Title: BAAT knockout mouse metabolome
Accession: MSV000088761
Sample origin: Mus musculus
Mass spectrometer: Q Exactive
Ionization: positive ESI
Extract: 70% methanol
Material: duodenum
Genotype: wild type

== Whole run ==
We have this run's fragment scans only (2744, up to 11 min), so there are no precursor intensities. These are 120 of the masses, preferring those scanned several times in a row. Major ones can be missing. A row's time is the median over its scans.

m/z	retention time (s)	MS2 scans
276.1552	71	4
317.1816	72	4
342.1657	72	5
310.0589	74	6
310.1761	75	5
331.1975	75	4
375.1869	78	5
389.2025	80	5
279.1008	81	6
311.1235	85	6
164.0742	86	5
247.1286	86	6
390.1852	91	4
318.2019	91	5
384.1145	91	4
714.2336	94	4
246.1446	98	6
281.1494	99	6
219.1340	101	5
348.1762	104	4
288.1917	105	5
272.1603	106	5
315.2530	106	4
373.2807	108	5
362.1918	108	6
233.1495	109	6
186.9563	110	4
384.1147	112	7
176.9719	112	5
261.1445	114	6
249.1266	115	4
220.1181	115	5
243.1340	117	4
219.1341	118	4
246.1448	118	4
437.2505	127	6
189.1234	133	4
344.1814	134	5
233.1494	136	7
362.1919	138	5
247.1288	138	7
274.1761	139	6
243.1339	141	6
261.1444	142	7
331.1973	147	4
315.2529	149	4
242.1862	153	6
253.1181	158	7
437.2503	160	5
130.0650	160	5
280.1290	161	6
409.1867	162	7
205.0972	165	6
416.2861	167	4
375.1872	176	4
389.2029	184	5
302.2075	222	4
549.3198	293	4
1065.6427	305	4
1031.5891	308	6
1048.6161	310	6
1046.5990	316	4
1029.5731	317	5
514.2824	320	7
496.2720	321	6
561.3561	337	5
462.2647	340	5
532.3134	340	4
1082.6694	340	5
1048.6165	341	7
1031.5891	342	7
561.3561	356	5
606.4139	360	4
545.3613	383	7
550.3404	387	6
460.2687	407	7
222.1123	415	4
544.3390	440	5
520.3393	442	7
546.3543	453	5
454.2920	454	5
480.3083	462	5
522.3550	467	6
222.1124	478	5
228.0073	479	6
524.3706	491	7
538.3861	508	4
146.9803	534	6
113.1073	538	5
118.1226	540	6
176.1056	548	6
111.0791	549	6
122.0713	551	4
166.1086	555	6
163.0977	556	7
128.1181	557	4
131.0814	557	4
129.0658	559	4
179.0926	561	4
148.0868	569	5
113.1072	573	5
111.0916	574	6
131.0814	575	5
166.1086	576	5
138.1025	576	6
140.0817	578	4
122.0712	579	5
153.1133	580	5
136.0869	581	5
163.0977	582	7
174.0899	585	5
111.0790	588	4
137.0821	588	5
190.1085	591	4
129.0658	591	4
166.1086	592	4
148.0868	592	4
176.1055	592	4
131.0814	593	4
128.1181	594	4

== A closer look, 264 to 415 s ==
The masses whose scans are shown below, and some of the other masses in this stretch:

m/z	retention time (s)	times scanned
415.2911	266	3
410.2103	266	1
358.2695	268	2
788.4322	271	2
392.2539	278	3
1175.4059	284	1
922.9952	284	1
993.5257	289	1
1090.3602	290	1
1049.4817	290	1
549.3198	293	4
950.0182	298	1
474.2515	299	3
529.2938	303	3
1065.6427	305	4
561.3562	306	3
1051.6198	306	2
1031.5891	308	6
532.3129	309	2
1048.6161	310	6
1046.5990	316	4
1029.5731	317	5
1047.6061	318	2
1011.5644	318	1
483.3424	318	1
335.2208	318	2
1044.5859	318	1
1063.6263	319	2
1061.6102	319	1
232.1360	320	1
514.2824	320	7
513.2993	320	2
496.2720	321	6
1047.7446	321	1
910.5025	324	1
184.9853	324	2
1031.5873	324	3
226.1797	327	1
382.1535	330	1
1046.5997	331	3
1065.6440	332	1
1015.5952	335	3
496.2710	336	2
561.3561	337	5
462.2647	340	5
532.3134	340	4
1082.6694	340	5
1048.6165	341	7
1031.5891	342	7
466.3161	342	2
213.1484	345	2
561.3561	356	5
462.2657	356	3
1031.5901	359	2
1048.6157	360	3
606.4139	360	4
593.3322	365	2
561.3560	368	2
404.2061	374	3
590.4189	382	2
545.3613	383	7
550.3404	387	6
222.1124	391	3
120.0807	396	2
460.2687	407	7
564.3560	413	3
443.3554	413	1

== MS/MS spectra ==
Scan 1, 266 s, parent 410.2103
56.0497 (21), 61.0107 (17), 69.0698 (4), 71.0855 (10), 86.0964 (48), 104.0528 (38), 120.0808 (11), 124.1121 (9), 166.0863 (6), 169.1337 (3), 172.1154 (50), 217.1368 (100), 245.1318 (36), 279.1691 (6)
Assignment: C20H32N3O4S+; most likely C20H31N3O4S as [M+H]+. No structure assigned. Confidence 0.95. Likely class: Polypeptides.
Peaks: m/z 56.0497 C3H6N+ | m/z 61.0107 C2H5S+ | m/z 69.0698 C5H9+ | m/z 71.0855 C5H11+ | m/z 86.0964 C5H12N+ | m/z 104.0528 C4H10NS+ | m/z 120.0808 C8H10N+ | m/z 124.1121 C8H14N+ | m/z 166.0863 C9H12NO2+ | m/z 172.1154 C9H18NS+ | m/z 217.1368 C10H21N2OS+ | m/z 279.1691 C15H23N2O3+

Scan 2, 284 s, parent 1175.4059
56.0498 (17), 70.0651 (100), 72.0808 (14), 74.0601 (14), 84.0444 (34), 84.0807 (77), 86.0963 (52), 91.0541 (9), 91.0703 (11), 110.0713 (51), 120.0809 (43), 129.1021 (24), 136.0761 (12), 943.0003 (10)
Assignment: Low-mass fragments fit 136.0761 C8H10NO+, 129.1021 C6H13N2O+, 120.0809 C8H10N+, 110.0713 C5H8N3+, 91.0541 C7H7+, 86.0963 C5H12N+, 84.0807 C5H10N+, 84.0444 C4H6NO+, 74.0601 C3H8NO+, 72.0808 C4H10N+, 70.0651 C4H8N+, 56.0498 C3H6N+. Commonly read as 120.0809 (phenylalanine immonium), 110.0713 (histidine immonium), 86.0963 (leucine or isoleucine immonium), though other structures fit.

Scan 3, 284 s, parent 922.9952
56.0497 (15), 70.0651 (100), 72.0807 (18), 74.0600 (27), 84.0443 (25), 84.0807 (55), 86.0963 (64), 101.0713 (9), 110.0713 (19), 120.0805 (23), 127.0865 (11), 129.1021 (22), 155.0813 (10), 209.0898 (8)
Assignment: Low-mass fragments fit 155.0813 C7H11N2O2+, 129.1021 C6H13N2O+, 127.0865 C6H11N2O+, 120.0805 C8H10N+, 110.0713 C5H8N3+, 101.0713 C4H9N2O+, 86.0963 C5H12N+, 84.0807 C5H10N+, 84.0443 C4H6NO+, 74.0600 C3H8NO+, 72.0807 C4H10N+, 70.0651 C4H8N+, 56.0497 C3H6N+. Commonly read as 120.0805 (phenylalanine immonium), 110.0713 (histidine immonium), 86.0963 (leucine or isoleucine immonium), though other structures fit.

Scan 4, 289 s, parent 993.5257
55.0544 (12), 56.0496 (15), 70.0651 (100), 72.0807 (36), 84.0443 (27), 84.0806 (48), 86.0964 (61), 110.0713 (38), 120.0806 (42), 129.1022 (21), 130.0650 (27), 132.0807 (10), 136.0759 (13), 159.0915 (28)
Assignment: Low-mass fragments fit 159.0915 C10H11N2+, 136.0759 C8H10NO+, 132.0807 C9H10N+, 130.0650 C9H8N+, 129.1022 C6H13N2O+, 120.0806 C8H10N+, 110.0713 C5H8N3+, 86.0964 C5H12N+, 84.0806 C5H10N+, 84.0443 C4H6NO+, 72.0807 C4H10N+, 70.0651 C4H8N+, 56.0496 C3H6N+, 55.0544 C4H7+. Commonly read as 159.0915 (tryptophan immonium), 130.0650 (indole methylene), 120.0806 (phenylalanine immonium), though other structures fit.

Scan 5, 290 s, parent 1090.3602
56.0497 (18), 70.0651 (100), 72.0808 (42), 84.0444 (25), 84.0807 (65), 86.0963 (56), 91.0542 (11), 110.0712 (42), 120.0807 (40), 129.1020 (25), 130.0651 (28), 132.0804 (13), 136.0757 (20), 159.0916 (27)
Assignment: Low-mass fragments fit 159.0916 C10H11N2+, 136.0757 C8H10NO+, 132.0804 C9H10N+, 130.0651 C9H8N+, 129.1020 C6H13N2O+, 120.0807 C8H10N+, 110.0712 C5H8N3+, 91.0542 C7H7+, 86.0963 C5H12N+, 84.0807 C5H10N+, 84.0444 C4H6NO+, 72.0808 C4H10N+, 70.0651 C4H8N+, 56.0497 C3H6N+. Commonly read as 159.0916 (tryptophan immonium), 136.0757 (tyrosine immonium), 130.0651 (indole methylene), though other structures fit.

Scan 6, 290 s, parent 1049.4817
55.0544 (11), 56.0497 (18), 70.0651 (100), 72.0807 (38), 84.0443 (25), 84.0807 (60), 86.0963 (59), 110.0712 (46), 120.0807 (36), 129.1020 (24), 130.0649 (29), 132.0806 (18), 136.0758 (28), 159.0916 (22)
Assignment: Low-mass fragments fit 159.0916 C10H11N2+, 136.0758 C8H10NO+, 132.0806 C9H10N+, 130.0649 C9H8N+, 129.1020 C6H13N2O+, 120.0807 C8H10N+, 110.0712 C5H8N3+, 86.0963 C5H12N+, 84.0807 C5H10N+, 84.0443 C4H6NO+, 72.0807 C4H10N+, 70.0651 C4H8N+, 56.0497 C3H6N+, 55.0544 C4H7+. Commonly read as 159.0916 (tryptophan immonium), 136.0758 (tyrosine immonium), 130.0649 (indole methylene), though other structures fit.

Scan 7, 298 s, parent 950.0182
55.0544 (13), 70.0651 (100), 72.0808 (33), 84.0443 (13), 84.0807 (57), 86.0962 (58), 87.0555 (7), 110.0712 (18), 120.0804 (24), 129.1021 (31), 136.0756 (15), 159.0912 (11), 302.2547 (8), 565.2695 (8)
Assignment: Low-mass fragments fit 159.0912 C10H11N2+, 136.0756 C8H10NO+, 129.1021 C6H13N2O+, 120.0804 C8H10N+, 110.0712 C5H8N3+, 87.0555 C3H7N2O+, 86.0962 C5H12N+, 84.0807 C5H10N+, 84.0443 C4H6NO+, 72.0808 C4H10N+, 70.0651 C4H8N+, 55.0544 C4H7+. Commonly read as 120.0804 (phenylalanine immonium), 110.0712 (histidine immonium), 86.0962 (leucine or isoleucine immonium), though other structures fit.

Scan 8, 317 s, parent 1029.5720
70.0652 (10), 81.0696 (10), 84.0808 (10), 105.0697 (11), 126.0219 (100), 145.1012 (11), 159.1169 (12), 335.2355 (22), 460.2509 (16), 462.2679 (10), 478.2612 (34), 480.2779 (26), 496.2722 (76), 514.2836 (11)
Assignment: Low-mass fragments fit 159.1169 C12H15+, 145.1012 C11H13+, 105.0697 C8H9+, 84.0808 C5H10N+, 81.0696 C6H9+, 70.0652 C4H8N+.

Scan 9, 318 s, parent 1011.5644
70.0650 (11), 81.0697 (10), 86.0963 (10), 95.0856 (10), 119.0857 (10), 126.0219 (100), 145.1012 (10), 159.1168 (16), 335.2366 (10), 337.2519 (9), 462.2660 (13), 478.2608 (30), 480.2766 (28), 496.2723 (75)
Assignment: Low-mass fragments fit 159.1168 C12H15+, 145.1012 C11H13+, 119.0857 C9H11+, 95.0856 C7H11+, 86.0963 C5H12N+, 81.0697 C6H9+, 70.0650 C4H8N+.

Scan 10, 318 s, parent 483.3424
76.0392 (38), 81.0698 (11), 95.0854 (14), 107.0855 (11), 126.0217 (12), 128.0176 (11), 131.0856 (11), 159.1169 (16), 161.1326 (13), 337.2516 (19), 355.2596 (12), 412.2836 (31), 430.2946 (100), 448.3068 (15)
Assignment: [M+NH4]+ of C26H43NO6; probably glycohyocholic acid, CC(CCC(=O)NCC(=O)O)C1CCC2C3C(O)C(O)C4CC(O)CCC4(C)C3CCC12C or a near isomer. Confidence 0.80. Likely class: Steroids and steroid derivatives.
Chance of each structure for C26H43NO6 [M+NH4]+: glycohyocholic acid, CC(CCC(=O)NCC(=O)O)C1CCC2C3C(O)C(O)C4CC(O)CCC4(C)C3CCC12C 0.43 | CC(CCC(=O)NCC(=O)O)C1CCC2C3(O)CCC4CC(O)CCC4(C)C3CC(O)C12C 0.06 | CC(CCC(=O)NCC(=O)O)C1CCC2C3CC(O)C4(O)CC(O)CCC4(C)C3CCC12C 0.05 | other 0.46
Peaks: m/z 76.0392 C2H6NO2+ | m/z 81.0698 C6H9+ | m/z 95.0854 C7H11+ | m/z 107.0855 C8H11+ | m/z 131.0856 C10H11+ | m/z 159.1169 C12H15+ | m/z 161.1326 C12H17+ | m/z 337.2516 C24H33O+ | m/z 355.2596 C19H35N2O4+ | m/z 412.2836 C26H38NO3+ | m/z 430.2946 C26H40NO4+ | m/z 448.3068 C26H42NO5+

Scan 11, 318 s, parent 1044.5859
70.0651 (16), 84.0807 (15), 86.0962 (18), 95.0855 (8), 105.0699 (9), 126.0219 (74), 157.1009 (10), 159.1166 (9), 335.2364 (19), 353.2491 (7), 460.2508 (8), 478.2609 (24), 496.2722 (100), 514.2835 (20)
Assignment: C52H90N3O14S2+; most likely C26H43NO7S as [2M+NH4]+. No structure assigned. Confidence 0.88. Likely class: Steroids and steroid derivatives. Another ion of the same compound would help confirm this.
Peaks: m/z 70.0651 C4H8N+ | m/z 84.0807 C5H10N+ | m/z 86.0962 C5H12N+ | m/z 95.0855 C7H11+ | m/z 105.0699 C8H9+ | m/z 126.0219 C2H8NO3S+ | m/z 157.1009 C12H13+ | m/z 159.1166 C12H15+ | m/z 496.2722 C26H42NO6S+

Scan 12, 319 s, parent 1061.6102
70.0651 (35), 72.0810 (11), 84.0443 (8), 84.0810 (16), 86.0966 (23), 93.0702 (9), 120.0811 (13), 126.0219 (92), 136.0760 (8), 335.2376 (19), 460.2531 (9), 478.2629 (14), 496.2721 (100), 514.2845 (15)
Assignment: Low-mass fragments fit 136.0760 C8H10NO+, 120.0811 C8H10N+, 93.0702 C7H9+, 86.0966 C5H12N+, 84.0810 C5H10N+, 84.0443 C4H6NO+, 72.0810 C4H10N+, 70.0651 C4H8N+. Commonly read as 86.0966 (leucine or isoleucine immonium), 84.0810 (lysine or pipecolate immonium), 70.0651 (proline immonium), though other structures fit.

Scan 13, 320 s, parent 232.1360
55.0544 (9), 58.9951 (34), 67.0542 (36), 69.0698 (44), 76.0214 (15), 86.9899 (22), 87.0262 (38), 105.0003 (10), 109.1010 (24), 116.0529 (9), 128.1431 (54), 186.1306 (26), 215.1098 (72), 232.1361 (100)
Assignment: [M+H]+ of C11H21NO2S, probably 2-heptyl-1,3-thiazolidine-4-carboxylic acid, CCCCCCCC1NC(C(=O)O)CS1. Confidence 0.71. Likely class: Carboxylic acids and derivatives.
Chance of each structure for C11H21NO2S [M+H]+: 2-heptyl-1,3-thiazolidine-4-carboxylic acid, CCCCCCCC1NC(C(=O)O)CS1 0.71 | 2-heptan-3-yl-1,3-thiazolidine-4-carboxylic acid, CCCCC(CC)C1NC(C(=O)O)CS1 0.03 | other 0.26
Peaks: m/z 55.0544 C4H7+ | m/z 58.9951 C2H3S+ | m/z 67.0542 C5H7+ | m/z 69.0698 C5H9+ | m/z 76.0214 C2H6NS+ | m/z 86.9899 C3H3OS+ | m/z 87.0262 C4H7S+ | m/z 105.0003 C3H5O2S+ | m/z 109.1010 C8H13+ | m/z 116.0529 C5H10NS+ | m/z 128.1431 C8H18N+ | m/z 186.1306 C10H20NS+ | m/z 215.1098 C11H19O2S+ | m/z 232.1361 C11H22NO2S+ precursor

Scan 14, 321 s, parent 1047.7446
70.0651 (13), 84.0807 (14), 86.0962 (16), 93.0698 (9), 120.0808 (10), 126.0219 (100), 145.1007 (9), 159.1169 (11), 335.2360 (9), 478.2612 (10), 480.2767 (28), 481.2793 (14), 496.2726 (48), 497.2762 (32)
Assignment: Likely the lipid Hex2Cer 47:8;O2 (C59H99NO13, [M+NH4]+). Confidence 0.76.
Peaks: m/z 70.0651 C4H8N+ | m/z 84.0807 C5H10N+ | m/z 86.0962 C5H12N+ | m/z 93.0698 C7H9+ | m/z 120.0808 C8H10N+ | m/z 145.1007 C11H13+ | m/z 159.1169 C12H15+ | m/z 335.2360 C24H31O+ | m/z 480.2767 C32H36N2O2+• | m/z 496.2726 C32H36N2O3+• | m/z 497.2762 C29H39NO6+•

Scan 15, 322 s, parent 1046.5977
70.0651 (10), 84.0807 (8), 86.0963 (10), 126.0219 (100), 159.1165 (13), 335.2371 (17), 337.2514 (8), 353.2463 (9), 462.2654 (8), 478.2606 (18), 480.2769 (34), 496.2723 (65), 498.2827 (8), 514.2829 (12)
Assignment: Low-mass fragments fit 159.1165 C12H15+, 86.0963 C5H12N+, 84.0807 C5H10N+, 70.0651 C4H8N+.

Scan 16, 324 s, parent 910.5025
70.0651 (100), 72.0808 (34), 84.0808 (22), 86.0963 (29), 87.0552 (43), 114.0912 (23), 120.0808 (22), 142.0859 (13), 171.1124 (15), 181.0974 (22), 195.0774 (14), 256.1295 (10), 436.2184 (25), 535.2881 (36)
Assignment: Low-mass fragments fit 171.1124 C8H15N2O2+, 142.0859 C7H12NO2+, 120.0808 C8H10N+, 114.0912 C6H12NO+, 87.0552 C3H7N2O+, 86.0963 C5H12N+, 84.0808 C5H10N+, 72.0808 C4H10N+, 70.0651 C4H8N+. Commonly read as 120.0808 (phenylalanine immonium), 86.0963 (leucine or isoleucine immonium), 84.0808 (lysine or pipecolate immonium), though other structures fit.

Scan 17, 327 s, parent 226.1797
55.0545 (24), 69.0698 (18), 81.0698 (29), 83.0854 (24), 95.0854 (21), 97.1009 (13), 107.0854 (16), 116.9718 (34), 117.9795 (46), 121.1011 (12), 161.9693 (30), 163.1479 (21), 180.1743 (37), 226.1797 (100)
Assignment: Ion formula probably C13H24NO2+. Confidence 0.81.
Chance of each structure for C13H25NO3 [M+H-H2O]+: 13-amino-13-oxotridecanoic acid, NC(=O)CCCCCCCCCCCC(=O)O (in silico) 0.11 | other 0.89
Peaks: m/z 55.0545 C4H7+ | m/z 69.0698 C5H9+ | m/z 81.0698 C6H9+ | m/z 83.0854 C6H11+ | m/z 95.0854 C7H11+ | m/z 97.1009 C7H13+ | m/z 107.0854 C8H11+ | m/z 121.1011 C9H13+ | m/z 163.1479 C12H19+ | m/z 180.1743 C12H22N+ | m/z 226.1797 C13H24NO2+ precursor

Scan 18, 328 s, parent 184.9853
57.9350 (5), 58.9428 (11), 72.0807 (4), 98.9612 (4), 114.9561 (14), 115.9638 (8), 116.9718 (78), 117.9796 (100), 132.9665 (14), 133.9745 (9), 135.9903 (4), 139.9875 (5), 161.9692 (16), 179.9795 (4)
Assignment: Reads as inorganic or metal-containing ion. Confidence 0.80.

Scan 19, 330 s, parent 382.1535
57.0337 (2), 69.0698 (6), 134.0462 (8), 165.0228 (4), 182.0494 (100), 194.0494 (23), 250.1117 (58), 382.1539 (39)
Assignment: [M+H]+ of C16H23N5O4S, probably CSc1nc(NCC=C(C)C)c2ncn(C3OC(CO)C(O)C3O)c2n1. Confidence 0.78. Likely class: Purine nucleosides.
Chance of each structure for C16H23N5O4S [M+H]+: CSc1nc(NCC=C(C)C)c2ncn(C3OC(CO)C(O)C3O)c2n1 0.78 | other 0.22
Peaks: m/z 69.0698 C5H9+ from *CC=C(C)C | m/z 134.0462 C5H4N5+ | m/z 182.0494 C6H8N5S+ | m/z 194.0494 C7H8N5S+ | m/z 250.1117 C11H16N5S+ from *n1cnc2c(NCC=C(C)C)nc(SC)nc21 | m/z 382.1539 C16H24N5O4S+ precursor

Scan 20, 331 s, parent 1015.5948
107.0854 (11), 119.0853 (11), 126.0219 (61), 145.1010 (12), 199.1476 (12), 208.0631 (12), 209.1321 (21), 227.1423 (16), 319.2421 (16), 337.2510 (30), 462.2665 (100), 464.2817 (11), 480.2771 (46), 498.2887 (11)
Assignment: Low-mass fragments fit 145.1010 C11H13+, 119.0853 C9H11+, 107.0854 C8H11+.

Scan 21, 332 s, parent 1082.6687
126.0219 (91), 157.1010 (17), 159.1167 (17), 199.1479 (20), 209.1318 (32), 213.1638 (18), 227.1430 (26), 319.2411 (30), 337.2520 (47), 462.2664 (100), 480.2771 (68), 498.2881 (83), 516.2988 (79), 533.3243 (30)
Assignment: Low-mass fragments fit 159.1167 C12H15+, 157.1010 C12H13+.

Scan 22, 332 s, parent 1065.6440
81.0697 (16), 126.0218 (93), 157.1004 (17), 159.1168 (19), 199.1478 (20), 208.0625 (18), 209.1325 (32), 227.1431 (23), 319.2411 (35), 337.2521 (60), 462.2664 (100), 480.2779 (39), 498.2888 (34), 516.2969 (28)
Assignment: Low-mass fragments fit 159.1168 C12H15+, 81.0697 C6H9+.

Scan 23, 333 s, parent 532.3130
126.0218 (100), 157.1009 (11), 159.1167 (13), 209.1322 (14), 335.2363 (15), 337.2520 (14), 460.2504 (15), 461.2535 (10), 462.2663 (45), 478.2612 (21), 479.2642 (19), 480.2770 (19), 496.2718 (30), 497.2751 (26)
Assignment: C26H47N2O7S+; most likely C26H43NO7S as [M+NH4]+. No structure assigned. Confidence 0.91. Likely class: Steroids and steroid derivatives. What was isolated is the M+1 isotope of that ion.

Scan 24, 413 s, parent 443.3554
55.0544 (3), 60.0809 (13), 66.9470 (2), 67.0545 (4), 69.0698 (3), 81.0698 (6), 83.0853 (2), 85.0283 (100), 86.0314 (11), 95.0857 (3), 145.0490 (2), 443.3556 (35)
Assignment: Likely the lipid CAR 18:1;O (C25H47NO5, [M+H]+). What was isolated is the M+1 isotope of that ion. Confidence 0.73.

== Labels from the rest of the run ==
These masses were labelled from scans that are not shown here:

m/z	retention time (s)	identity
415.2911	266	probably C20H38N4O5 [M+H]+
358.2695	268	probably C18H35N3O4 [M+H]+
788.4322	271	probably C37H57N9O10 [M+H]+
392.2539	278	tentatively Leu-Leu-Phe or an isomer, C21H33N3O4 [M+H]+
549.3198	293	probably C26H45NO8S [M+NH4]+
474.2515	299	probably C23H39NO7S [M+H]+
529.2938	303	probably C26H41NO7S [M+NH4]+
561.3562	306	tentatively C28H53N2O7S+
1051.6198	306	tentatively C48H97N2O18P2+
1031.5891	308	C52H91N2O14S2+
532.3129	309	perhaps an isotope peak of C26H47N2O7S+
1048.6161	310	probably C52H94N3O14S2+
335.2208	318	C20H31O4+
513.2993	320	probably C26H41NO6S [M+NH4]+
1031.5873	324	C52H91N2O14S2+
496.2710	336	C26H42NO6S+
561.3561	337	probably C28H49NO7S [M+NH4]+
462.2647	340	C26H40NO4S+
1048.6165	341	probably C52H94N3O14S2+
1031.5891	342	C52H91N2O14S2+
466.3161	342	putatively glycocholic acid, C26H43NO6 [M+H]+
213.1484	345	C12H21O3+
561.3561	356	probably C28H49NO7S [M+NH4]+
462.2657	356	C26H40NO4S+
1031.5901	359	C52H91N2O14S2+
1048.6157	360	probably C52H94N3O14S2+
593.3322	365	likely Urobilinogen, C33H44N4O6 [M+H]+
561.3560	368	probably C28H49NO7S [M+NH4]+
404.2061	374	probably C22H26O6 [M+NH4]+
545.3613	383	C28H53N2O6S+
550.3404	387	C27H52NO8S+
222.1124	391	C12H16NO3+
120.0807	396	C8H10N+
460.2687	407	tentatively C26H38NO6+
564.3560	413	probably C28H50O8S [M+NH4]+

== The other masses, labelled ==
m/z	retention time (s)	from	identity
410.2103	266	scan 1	probably C20H31N3O4S [M+H]+
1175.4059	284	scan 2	unlabelled
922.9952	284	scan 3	unlabelled
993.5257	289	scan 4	unlabelled
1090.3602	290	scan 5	unlabelled
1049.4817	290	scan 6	unlabelled
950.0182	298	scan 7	unlabelled
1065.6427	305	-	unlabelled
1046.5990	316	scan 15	unlabelled
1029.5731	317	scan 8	unlabelled
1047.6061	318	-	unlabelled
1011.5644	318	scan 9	unlabelled
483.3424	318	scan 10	likely glycohyocholic acid or an isomer, C26H43NO6 [M+NH4]+
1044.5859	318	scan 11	probably C26H43NO7S [2M+NH4]+
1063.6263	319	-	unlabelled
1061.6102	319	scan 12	unlabelled
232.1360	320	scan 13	likely 2-heptyl-1,3-thiazolidine-4-carboxylic acid, C11H21NO2S [M+H]+
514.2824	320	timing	probably [M+H]+ of the molecule that gives 1044.5859 (C26H43NO7S)
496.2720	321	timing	probably [M+H]+ of the molecule that gives 513.2993 (C26H41NO6S)
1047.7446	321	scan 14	likely Hex2Cer 47:8;O2, C59H99NO13 [M+NH4]+
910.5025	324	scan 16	unlabelled
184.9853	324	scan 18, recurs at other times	probably an inorganic or metal-containing ion (perhaps background, or a peak's tail)
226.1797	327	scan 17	tentatively C13H24NO2+
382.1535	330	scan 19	likely CSc1nc(NCC=C(C)C)c2ncn(C3OC(CO)C(O)C3O)c2n1, C16H23N5O4S [M+H]+
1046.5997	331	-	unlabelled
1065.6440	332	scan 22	unlabelled
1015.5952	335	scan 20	unlabelled
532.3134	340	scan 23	perhaps an isotope peak of C26H47N2O7S+
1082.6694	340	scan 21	unlabelled
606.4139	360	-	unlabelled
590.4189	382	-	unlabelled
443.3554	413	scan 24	perhaps an isotope peak of C25H48NO5+

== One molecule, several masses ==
- At 318 s, 2 masses probably come from one molecule, C26H43NO7S: 1044.5859 [2M+NH4]+ and 514.2824 [M+H]+.
- At 320 s, 2 masses probably come from one molecule, C26H41NO6S: 513.2993 [M+NH4]+ and 496.2720 [M+H]+.